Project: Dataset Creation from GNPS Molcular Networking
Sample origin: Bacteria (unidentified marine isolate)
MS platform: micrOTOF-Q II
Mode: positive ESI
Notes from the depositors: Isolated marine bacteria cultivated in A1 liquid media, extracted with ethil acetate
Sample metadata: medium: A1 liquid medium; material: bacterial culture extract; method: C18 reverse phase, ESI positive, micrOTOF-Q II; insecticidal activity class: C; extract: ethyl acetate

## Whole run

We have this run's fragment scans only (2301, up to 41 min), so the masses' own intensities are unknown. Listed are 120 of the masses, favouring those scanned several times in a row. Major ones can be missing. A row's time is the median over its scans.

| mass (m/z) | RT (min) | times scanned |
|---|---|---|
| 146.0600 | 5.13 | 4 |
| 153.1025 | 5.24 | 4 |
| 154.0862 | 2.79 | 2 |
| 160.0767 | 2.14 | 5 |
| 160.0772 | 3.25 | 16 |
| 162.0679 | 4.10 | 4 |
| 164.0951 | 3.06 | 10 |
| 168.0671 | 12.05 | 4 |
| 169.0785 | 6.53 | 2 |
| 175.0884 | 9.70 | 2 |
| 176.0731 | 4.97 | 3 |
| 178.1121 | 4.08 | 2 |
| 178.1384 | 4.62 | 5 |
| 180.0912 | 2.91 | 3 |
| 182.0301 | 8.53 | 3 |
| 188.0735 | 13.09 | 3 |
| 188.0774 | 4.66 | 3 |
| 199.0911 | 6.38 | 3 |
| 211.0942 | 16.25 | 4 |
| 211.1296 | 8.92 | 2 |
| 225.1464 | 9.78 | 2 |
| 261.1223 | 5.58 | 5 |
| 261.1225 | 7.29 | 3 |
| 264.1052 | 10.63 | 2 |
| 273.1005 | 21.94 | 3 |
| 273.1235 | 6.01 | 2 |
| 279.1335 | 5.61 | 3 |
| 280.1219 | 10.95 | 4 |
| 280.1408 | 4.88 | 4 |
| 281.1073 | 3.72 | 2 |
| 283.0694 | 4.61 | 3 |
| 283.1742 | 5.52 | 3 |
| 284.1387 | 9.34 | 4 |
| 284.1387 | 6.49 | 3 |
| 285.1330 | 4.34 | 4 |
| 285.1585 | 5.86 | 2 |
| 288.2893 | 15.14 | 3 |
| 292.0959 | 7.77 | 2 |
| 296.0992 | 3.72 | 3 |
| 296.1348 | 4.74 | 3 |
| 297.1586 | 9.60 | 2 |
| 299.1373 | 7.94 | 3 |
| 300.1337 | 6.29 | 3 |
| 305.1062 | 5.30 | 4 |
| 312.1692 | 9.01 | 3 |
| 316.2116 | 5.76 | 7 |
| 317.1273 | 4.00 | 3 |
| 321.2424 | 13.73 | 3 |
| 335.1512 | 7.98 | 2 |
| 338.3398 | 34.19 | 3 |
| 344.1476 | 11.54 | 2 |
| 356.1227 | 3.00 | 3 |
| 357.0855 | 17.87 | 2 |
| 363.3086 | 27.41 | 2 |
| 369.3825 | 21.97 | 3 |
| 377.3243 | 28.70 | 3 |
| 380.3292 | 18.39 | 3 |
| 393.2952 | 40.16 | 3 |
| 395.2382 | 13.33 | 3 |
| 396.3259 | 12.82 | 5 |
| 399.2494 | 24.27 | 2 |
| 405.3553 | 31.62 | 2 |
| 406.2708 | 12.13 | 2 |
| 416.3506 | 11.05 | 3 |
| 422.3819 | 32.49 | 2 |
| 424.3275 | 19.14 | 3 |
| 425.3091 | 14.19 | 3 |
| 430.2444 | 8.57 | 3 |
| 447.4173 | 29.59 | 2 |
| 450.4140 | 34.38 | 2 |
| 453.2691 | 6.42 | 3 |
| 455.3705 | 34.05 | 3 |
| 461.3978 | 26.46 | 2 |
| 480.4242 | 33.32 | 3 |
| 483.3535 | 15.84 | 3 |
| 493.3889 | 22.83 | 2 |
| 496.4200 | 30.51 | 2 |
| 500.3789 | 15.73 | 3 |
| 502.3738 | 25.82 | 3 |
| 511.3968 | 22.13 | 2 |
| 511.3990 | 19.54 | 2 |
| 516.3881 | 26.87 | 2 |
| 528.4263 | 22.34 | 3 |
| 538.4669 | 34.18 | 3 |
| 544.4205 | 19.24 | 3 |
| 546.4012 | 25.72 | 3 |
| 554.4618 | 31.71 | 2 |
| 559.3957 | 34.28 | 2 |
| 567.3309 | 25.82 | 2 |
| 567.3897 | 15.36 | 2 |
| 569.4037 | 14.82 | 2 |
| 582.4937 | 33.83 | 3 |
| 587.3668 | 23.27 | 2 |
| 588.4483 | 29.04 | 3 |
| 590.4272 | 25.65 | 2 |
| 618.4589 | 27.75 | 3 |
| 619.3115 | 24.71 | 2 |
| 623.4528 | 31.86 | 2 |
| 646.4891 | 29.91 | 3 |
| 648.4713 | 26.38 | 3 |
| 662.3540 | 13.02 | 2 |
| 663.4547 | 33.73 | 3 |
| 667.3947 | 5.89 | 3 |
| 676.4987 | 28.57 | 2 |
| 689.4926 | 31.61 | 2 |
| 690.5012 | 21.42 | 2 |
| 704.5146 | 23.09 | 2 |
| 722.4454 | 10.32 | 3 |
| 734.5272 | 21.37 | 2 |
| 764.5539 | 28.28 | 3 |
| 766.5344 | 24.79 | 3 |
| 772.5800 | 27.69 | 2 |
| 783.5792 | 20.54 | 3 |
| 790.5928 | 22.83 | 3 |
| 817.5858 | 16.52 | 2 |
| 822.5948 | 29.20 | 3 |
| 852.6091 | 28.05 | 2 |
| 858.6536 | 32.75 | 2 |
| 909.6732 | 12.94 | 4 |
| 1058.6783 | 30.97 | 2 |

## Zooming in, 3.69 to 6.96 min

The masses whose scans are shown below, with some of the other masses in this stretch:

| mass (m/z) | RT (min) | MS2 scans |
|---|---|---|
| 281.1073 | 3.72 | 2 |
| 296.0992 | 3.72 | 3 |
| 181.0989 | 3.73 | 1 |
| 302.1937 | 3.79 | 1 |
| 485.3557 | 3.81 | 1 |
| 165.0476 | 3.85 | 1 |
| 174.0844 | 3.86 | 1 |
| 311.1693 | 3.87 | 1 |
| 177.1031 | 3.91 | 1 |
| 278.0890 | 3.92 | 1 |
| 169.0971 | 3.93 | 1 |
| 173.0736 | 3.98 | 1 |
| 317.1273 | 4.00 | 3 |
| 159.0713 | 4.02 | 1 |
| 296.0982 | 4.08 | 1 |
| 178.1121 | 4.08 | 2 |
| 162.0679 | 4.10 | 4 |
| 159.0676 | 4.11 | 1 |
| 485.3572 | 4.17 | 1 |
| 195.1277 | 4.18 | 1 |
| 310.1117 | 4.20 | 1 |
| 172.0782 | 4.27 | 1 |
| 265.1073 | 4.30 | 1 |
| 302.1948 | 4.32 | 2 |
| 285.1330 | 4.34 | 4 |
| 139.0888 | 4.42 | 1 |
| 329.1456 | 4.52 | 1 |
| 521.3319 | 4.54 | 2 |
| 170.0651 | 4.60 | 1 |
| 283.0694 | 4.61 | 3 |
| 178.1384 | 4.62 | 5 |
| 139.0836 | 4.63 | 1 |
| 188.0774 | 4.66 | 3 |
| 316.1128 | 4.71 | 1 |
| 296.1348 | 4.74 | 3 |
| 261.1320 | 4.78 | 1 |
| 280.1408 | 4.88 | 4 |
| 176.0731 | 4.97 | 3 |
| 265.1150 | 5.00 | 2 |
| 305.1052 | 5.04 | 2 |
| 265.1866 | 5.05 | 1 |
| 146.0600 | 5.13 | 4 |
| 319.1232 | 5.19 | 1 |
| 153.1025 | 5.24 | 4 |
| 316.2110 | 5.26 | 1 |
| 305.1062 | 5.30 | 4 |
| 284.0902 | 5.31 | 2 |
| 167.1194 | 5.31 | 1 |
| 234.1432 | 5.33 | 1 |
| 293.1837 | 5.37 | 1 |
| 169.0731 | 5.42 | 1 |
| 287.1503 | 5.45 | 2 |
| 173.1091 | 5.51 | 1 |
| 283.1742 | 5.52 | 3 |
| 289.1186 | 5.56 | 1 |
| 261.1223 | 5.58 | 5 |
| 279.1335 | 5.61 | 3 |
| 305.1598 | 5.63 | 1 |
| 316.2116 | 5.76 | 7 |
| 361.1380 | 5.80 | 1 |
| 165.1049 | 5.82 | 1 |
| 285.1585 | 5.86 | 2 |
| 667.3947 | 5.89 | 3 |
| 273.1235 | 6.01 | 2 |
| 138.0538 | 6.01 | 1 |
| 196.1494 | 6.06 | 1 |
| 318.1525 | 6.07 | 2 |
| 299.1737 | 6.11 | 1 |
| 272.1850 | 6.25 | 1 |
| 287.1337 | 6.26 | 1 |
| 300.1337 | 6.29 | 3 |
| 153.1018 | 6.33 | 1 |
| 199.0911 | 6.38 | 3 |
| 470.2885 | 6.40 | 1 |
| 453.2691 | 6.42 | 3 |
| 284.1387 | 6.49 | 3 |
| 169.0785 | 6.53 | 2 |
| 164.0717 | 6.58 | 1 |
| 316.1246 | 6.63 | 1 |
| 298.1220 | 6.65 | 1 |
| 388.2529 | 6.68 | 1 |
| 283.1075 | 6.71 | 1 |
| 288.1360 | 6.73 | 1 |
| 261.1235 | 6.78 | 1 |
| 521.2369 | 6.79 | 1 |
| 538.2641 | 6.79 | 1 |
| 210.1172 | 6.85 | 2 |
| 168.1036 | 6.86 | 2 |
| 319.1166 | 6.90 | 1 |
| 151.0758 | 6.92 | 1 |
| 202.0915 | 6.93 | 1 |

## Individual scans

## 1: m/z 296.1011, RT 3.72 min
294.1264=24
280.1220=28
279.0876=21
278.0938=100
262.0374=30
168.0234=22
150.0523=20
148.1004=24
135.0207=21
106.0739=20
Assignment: Candidate ion formulas, none certain: C16H14N3O3+, score 0.17. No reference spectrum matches.

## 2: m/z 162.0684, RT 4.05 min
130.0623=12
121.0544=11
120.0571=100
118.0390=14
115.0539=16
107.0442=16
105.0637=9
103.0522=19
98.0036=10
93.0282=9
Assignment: Composition C8H8N3O+; not identified further. This scan alone may not settle the call.

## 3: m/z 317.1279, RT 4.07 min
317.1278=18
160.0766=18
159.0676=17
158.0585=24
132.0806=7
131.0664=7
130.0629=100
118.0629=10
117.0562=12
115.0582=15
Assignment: Ion formula probably C20H17N2O2+. (p = 0.61).
Peak assignments:
317.1278 = precursor
160.0766 = C10H10NO+
158.0585 = C10H8NO+
132.0806 = C9H10N+
130.0629 = C9H8N+
118.0629 = C8H8N+

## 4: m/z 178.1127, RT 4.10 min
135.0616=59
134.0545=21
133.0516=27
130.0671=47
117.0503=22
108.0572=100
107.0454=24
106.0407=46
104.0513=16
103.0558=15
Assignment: No formula scored well. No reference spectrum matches.

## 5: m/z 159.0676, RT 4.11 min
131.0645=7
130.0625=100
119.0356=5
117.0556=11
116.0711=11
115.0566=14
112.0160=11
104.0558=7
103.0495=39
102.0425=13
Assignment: Precursor loses C2H2O to 117.0556. No formula scored well. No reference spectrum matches.

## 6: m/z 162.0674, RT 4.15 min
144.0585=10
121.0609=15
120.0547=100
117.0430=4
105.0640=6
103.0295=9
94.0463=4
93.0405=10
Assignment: Ion C8H8N3O+, likely [M+H]+ of C8H7N3O; structure open. This scan alone may not settle the call. (p = 0.83).
Peak assignments:
120.0547 = C6H6N3+
117.0430 = C7H5N2+

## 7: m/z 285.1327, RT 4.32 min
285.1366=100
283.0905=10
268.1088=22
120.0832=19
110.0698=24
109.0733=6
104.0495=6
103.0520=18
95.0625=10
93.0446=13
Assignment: Ion formula probably C15H17N4O2+. (p = 0.82). Likely class: Carboxylic acids and derivatives. This scan alone may not settle the call.
Possible structures (probability):
0.24 Phe-his, NC(Cc1ccccc1)C(=O)NC(Cc1cnc[nH]1)C(=O)O as [M+H-H2O]+
0.23 CYCLO(-HIS-PHE), O=C1NC(Cc2cnc[nH]2)C(=O)NC1Cc1ccccc1 as [M+H]+
0.53 not listed
Peak assignments:
285.1366 = precursor
268.1088 = C15H14N3O2+
110.0698 = C5H8N3+
104.0495 = C7H6N+
103.0520 = C8H7+
93.0446 = C5H5N2+

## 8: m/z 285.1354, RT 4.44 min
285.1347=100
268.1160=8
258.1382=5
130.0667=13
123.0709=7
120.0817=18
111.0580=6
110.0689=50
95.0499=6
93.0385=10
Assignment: Ion formula probably C15H17N4O2+. (p = 0.86). Likely class: Carboxylic acids and derivatives.
Peak assignments:
285.1347 = precursor
120.0817 = C8H10N+
110.0689 = C5H8N3+
95.0499 = C6H7O+

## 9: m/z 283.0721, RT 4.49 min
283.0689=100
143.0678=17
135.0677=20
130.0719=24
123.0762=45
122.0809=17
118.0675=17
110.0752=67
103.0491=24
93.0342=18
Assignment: Ion formula probably C11H15N4OS2+. This scan alone may not settle the call. Some main peaks are unassigned, so the spectrum may be mixed.

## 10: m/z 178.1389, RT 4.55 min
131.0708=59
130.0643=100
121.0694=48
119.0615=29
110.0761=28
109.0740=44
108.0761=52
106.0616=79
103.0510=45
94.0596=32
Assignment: Precursor loses C5H8 to 110.0761. No formula scored well. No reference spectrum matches.

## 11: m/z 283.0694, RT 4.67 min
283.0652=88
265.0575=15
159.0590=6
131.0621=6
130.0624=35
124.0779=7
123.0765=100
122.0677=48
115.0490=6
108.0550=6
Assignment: Ion formula probably C11H15N4OS2+. This scan alone may not settle the call. Some main peaks are unassigned, so the spectrum may be mixed.

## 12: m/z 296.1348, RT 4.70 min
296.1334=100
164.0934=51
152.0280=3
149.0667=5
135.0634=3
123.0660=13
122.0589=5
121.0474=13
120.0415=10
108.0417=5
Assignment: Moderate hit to N6,N6-Dimethyladenosine, CN(C)c1ncnc2c1ncn2C1OC(CO)C(O)C1O; C12H17N5O4 as [M+H]+. The formula is firmer than the structure. Compound class: Nucleosides, nucleotides, and analogues > Purine nucleosides.
Peak assignments:
296.1334 = precursor
164.0934 = C7H10N5+
135.0634 = C5H11O4+
122.0589 = C7H8NO+

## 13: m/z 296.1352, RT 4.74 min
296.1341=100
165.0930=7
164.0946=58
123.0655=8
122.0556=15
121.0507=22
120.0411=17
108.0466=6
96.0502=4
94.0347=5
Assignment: Formula C12H17N5O4, ion [M+H]+. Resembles N6,N6-Dimethyladenosine (OCC1OC(n2cnc3c(N(C)C)ncnc32)C(O)C1O) but not peak for peak; possibly an isomer. (Nucleosides, nucleotides, and analogues / Purine nucleosides)

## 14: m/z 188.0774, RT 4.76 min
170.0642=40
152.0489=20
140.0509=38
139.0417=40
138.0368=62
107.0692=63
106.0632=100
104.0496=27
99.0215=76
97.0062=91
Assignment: By mass alone: 107.0692 C4H11O3+. No formula scored well. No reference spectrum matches.

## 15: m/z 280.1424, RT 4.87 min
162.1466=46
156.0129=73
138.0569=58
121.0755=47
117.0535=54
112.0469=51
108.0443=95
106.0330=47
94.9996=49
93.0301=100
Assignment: By mass alone: 162.1466 C8H20NO2+, 117.0535 C5H9O3+. No formula scored well. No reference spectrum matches.

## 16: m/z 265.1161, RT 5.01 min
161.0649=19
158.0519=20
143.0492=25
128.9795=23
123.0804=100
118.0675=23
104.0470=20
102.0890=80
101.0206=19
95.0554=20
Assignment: No formula scored well. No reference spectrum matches.

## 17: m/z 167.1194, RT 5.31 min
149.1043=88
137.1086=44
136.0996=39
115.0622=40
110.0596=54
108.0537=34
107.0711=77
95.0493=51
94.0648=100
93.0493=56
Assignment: Ion formula probably C9H15N2O+. (p = 0.57).
Peak assignments:
137.1086 = C8H13N2+
110.0596 = C6H8NO+
95.0493 = C6H7O+
94.0648 = C6H8N+

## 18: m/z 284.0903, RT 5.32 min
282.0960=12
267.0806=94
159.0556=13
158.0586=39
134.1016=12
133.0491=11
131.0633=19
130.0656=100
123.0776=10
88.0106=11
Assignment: Ion formula probably C16H14NO4+. This scan alone may not settle the call.

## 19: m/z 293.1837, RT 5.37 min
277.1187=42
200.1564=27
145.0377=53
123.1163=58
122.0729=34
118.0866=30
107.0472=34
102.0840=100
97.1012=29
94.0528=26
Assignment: By mass alone: 118.0866 C5H12NO2+, 97.1012 C7H13+. No formula scored well. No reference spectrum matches.

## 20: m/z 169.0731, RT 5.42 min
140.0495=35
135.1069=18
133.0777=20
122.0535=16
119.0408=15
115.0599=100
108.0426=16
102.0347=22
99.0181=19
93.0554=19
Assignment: Composition C9H10N2Na+; not identified further. This ion alone may not settle the call. Some main peaks are unassigned, so the spectrum may be mixed.

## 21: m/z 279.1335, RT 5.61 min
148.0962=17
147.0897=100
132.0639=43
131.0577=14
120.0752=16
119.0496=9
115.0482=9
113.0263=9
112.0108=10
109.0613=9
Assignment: Likely alpha-ribazole, Cc1cc2ncn(C3OC(CO)C(O)C3O)c2cc1C (C14H18N2O4, [M+H]+). (p = 0.77). Likely class: Nucleoside and nucleotide analogues.
Possible structures for C14H18N2O4 [M+H]+ (probability):
0.77 alpha-ribazole, Cc1cc2ncn(C3OC(CO)C(O)C3O)c2cc1C
0.23 not listed
Peak assignments:
148.0962 = C6H14NO3+
147.0897 = C9H11N2+ from *n1cnc2cc(C)c(C)cc21
132.0639 = C5H10NO3+
119.0496 = C8H7O+
115.0482 = C4H7N2O2+
109.0613 = C2H9N2O3+

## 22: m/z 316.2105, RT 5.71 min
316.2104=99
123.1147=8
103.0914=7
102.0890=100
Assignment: Ion C16H30NO5+, likely [M+H]+ of C16H29NO5; structure open. (p = 0.90). Likely class: Fatty Acyls.
Possible structures for C16H29NO5 [M+H]+ (probability):
0.11 COC(=O)CCC(=O)OCCN1C(C)(C)CC(O)CC1(C)C
0.03 CC1(C)CC(OC(=O)CCCC(=O)O)CC(C)(C)N1CCO (in silico)
0.03 COC(=O)CCC(=O)OC1CC(C)(C)N(CCO)C(C)(C)C1 (in silico)
0.83 not listed
Peak assignments:
316.2104 = precursor
123.1147 = C9H15+
102.0890 = C5H12NO+

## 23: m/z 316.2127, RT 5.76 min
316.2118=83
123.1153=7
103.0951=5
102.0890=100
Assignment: Ion C16H30NO5+, likely [M+H]+ of C16H29NO5; structure open. (p = 0.90). Likely class: Fatty Acyls.
Possible structures for C16H29NO5 [M+H]+ (probability):
0.11 COC(=O)CCC(=O)OCCN1C(C)(C)CC(O)CC1(C)C
0.03 CC1(C)CC(OC(=O)CCCC(=O)O)CC(C)(C)N1CCO (in silico)
0.03 COC(=O)CCC(=O)OC1CC(C)(C)N(CCO)C(C)(C)C1 (in silico)
0.83 not listed
Peak assignments:
316.2118 = precursor
123.1153 = C9H15+
102.0890 = C5H12NO+

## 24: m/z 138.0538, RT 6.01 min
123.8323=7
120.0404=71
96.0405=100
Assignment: Composition C7H8NO2+; not identified further. This scan alone may not settle the call. Some main peaks are unassigned, so the spectrum may be mixed.

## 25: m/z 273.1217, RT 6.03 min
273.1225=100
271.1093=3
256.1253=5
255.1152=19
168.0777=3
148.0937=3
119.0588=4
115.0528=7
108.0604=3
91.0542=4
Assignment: Ion formula probably C15H17N2O3+. This scan alone may not settle the call.

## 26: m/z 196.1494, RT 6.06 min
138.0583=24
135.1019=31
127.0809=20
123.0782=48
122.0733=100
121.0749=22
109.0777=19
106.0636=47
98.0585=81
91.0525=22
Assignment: No formula scored well. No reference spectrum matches.

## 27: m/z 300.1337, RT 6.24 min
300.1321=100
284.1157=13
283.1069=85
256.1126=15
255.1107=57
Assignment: Ion C16H18N3O3+, likely [M+H]+ of C16H17N3O3; structure open. (p = 0.95).
Peak assignments:
300.1321 = precursor
283.1069 = C16H15N2O3+
255.1107 = C15H15N2O2+

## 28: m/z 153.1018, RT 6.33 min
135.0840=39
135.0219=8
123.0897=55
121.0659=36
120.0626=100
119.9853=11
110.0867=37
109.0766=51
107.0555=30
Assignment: Precursor loses CH2O to 123.0897. By mass alone: 109.0766 C6H9N2+. No formula scored well. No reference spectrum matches.

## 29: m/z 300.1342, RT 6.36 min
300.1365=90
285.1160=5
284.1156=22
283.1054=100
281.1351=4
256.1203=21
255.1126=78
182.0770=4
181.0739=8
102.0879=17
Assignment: Ion C16H18N3O3+, likely [M+H]+ of C16H17N3O3; structure open. (p = 0.93).
Peak assignments:
283.1054 = C16H15N2O3+
255.1126 = C15H15N2O2+
181.0739 = C12H9N2+

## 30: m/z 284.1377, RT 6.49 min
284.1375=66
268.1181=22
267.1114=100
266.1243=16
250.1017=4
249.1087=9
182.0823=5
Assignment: Likely metal adduct ion. (p = 0.69)

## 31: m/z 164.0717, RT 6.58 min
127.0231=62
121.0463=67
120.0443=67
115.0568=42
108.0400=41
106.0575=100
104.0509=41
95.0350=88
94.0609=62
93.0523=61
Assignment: Ion formula probably C9H10NO2+. This scan alone may not settle the call. Some main peaks are unassigned, so the spectrum may be mixed.

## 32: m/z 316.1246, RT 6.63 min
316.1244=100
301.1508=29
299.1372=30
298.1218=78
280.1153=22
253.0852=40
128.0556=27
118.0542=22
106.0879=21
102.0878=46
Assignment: No formula scored well. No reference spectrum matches.

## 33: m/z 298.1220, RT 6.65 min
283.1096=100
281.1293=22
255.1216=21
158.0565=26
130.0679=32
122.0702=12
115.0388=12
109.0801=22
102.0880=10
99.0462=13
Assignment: Candidate ion formulas, none certain: C13H20N3O3S+, score 0.11. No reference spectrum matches.

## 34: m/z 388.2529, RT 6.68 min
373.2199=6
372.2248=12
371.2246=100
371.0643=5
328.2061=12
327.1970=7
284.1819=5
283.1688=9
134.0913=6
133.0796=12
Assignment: Likely Octaethylene glycol, OCCOCCOCCOCCOCCOCCOCCOCCO (C16H34O9, [M+NH4]+). This scan alone may not settle the call. (p = 0.78).
Possible structures for C16H34O9 [M+NH4]+ (probability):
0.78 Octaethylene glycol, OCCOCCOCCOCCOCCOCCOCCOCCO
0.22 not listed
Peak assignments:
372.2248 = C15H34NO9+
371.2246 = C16H35O9+
327.1970 = C14H31O8+ from *OCCOCCOCCOCCOCCOCCOCCO
284.1819 = C15H26NO4+

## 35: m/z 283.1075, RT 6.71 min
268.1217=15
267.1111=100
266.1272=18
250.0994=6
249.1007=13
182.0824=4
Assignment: Ion formula probably C14H16N2NaO3+. This ion alone may not settle the call.

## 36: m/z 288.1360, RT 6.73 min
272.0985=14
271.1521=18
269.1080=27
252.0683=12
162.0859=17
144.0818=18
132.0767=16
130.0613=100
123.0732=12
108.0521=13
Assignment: Candidate ion formulas, none certain: C15H18N3O3+, score 0.63. The first would be C15H17N3O3 as [M+H]+. Under C15H18N3O3+: assigned ions: 272.0985 C14H14N3O3+, 162.0859 C5H12N3O3+, 144.0818 C10H10N+, 132.0767 C4H10N3O2+, 130.0613 C4H8N3O2+. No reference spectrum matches.

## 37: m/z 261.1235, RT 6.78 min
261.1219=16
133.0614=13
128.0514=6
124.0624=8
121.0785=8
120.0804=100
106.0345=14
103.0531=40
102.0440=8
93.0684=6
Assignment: Ion C14H17N2O3+, likely [M+H]+ of C14H16N2O3; structure open. (p = 0.93). Likely class: Carboxylic acids and derivatives.
Peak assignments:
261.1219 = precursor
133.0614 = C4H9N2O3+
120.0804 = C8H10N+
103.0531 = C8H7+
93.0684 = C7H9+

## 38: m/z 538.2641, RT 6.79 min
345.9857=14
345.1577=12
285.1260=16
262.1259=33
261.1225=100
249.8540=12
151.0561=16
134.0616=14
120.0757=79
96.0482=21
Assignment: Comes out with scan 37, and together they fit one molecule, C14H16N2O3, as [M+H]+ there and [2M+NH4]+ here. So this ion is probably C28H36N5O6+.
Peak assignments:
285.1260 = C21H17O+
261.1225 = C14H17N2O3+
120.0757 = C3H10N3O2+

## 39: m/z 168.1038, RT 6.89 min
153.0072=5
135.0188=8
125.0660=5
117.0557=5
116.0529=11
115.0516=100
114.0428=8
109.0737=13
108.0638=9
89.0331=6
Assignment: Ion formula probably C9H14NO2+. This scan alone may not settle the call. Some main peaks are unassigned, so the spectrum may be mixed.

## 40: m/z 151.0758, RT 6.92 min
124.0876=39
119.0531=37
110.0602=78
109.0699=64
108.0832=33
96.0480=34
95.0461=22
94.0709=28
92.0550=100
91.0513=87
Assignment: Ion C9H11O2+, likely [M+H]+ of C9H10O2; structure open. Some main peaks are unassigned, so the spectrum may be mixed.

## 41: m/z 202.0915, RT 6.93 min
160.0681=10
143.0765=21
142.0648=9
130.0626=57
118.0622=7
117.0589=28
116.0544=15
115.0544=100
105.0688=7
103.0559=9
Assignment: Candidate ion formulas, none certain: C9H16NO2S+, score 0.43. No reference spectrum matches.

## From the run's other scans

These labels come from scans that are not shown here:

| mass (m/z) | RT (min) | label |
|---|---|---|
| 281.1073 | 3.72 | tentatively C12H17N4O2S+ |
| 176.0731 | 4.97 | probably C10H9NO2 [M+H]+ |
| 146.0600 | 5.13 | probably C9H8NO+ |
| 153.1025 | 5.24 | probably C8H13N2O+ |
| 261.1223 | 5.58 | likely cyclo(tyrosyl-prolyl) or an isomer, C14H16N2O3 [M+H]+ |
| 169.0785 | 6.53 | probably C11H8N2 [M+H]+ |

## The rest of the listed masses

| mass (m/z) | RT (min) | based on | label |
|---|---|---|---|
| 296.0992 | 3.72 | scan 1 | unknown |
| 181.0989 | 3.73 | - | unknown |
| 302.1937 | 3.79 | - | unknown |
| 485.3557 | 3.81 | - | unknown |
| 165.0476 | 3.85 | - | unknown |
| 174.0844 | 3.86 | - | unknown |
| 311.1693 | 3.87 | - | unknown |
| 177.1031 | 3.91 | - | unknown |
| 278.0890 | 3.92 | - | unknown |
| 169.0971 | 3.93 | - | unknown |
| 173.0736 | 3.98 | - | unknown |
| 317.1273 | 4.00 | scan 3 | tentatively C20H17N2O2+ |
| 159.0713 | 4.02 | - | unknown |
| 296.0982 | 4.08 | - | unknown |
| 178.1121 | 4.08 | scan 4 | unknown |
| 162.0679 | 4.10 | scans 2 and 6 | probably C8H7N3O [M+H]+ |
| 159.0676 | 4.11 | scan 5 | unknown |
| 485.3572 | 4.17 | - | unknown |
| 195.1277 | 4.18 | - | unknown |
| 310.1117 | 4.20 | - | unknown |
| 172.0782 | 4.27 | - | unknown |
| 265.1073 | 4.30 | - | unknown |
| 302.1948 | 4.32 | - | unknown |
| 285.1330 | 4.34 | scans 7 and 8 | tentatively C15H17N4O2+ |
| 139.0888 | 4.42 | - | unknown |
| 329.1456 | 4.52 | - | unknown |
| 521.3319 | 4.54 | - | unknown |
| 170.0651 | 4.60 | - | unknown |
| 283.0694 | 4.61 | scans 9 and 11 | tentatively C11H15N4OS2+ (the spectrum may be mixed) |
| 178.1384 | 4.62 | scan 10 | unknown |
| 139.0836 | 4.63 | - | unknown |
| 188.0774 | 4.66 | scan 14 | unknown |
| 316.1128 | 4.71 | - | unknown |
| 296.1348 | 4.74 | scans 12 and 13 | tentatively N6,N6-Dimethyladenosine or an isomer, C12H17N5O4 [M+H]+ |
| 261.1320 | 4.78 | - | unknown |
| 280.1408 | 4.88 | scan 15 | unknown |
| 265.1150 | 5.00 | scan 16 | unknown |
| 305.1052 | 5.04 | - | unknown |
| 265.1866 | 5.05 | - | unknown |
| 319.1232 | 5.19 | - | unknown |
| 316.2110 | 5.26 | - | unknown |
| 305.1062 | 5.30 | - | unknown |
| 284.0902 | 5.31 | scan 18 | tentatively C16H14NO4+ |
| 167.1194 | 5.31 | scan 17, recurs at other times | tentatively C9H15N2O+ (perhaps background, or a peak's tail) |
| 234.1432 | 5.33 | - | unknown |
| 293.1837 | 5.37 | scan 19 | unknown |
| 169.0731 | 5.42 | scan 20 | probably C9H10N2Na+ (the spectrum may be mixed) |
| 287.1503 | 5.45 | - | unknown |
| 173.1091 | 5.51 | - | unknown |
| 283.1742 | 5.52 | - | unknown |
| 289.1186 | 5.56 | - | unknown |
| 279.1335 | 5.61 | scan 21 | likely alpha-ribazole, C14H18N2O4 [M+H]+ |
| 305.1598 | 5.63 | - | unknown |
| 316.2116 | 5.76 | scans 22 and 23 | probably C16H29NO5 [M+H]+ |
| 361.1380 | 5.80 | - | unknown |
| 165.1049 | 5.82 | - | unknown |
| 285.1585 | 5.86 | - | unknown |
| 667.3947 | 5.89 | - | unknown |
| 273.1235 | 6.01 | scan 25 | tentatively C15H17N2O3+ |
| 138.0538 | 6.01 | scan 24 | probably C7H8NO2+ (the spectrum may be mixed) |
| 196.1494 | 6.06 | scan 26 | unknown |
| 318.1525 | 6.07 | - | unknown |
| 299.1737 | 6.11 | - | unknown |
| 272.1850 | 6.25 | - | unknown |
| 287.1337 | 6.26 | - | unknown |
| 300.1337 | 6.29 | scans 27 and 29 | probably C16H17N3O3 [M+H]+ |
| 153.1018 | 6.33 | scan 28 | unknown |
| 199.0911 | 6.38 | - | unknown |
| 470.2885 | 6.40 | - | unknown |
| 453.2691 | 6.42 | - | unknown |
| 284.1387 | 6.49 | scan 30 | probably a metal adduct ion |
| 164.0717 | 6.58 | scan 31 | tentatively C9H10NO2+ (the spectrum may be mixed) |
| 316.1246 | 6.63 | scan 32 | unknown |
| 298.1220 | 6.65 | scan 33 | unknown |
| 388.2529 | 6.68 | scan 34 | likely Octaethylene glycol, C16H34O9 [M+NH4]+, usually a lab contaminant |
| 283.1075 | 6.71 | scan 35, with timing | probably [M+Na]+ of the molecule that gives 261.1235 (C14H16N2O3) |
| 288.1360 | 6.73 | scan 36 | unknown |
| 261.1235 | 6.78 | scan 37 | probably C14H16N2O3 [M+H]+ |
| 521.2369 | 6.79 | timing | probably [2M+H]+ of the molecule that gives 261.1235 (C14H16N2O3) |
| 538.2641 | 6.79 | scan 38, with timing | probably [2M+NH4]+ of the molecule that gives 261.1235 (C14H16N2O3) |
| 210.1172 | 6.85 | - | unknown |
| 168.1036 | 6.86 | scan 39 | tentatively C9H14NO2+ (the spectrum may be mixed) |
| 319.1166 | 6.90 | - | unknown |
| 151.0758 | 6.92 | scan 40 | probably C9H10O2 [M+H]+ (the spectrum may be mixed) |
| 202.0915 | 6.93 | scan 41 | unknown |

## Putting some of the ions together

- At 6.78 min, 4 masses probably come from one molecule, C14H16N2O3: 261.1235 [M+H]+, 283.1075 [M+Na]+, 521.2369 [2M+H]+ and 538.2641 [2M+NH4]+.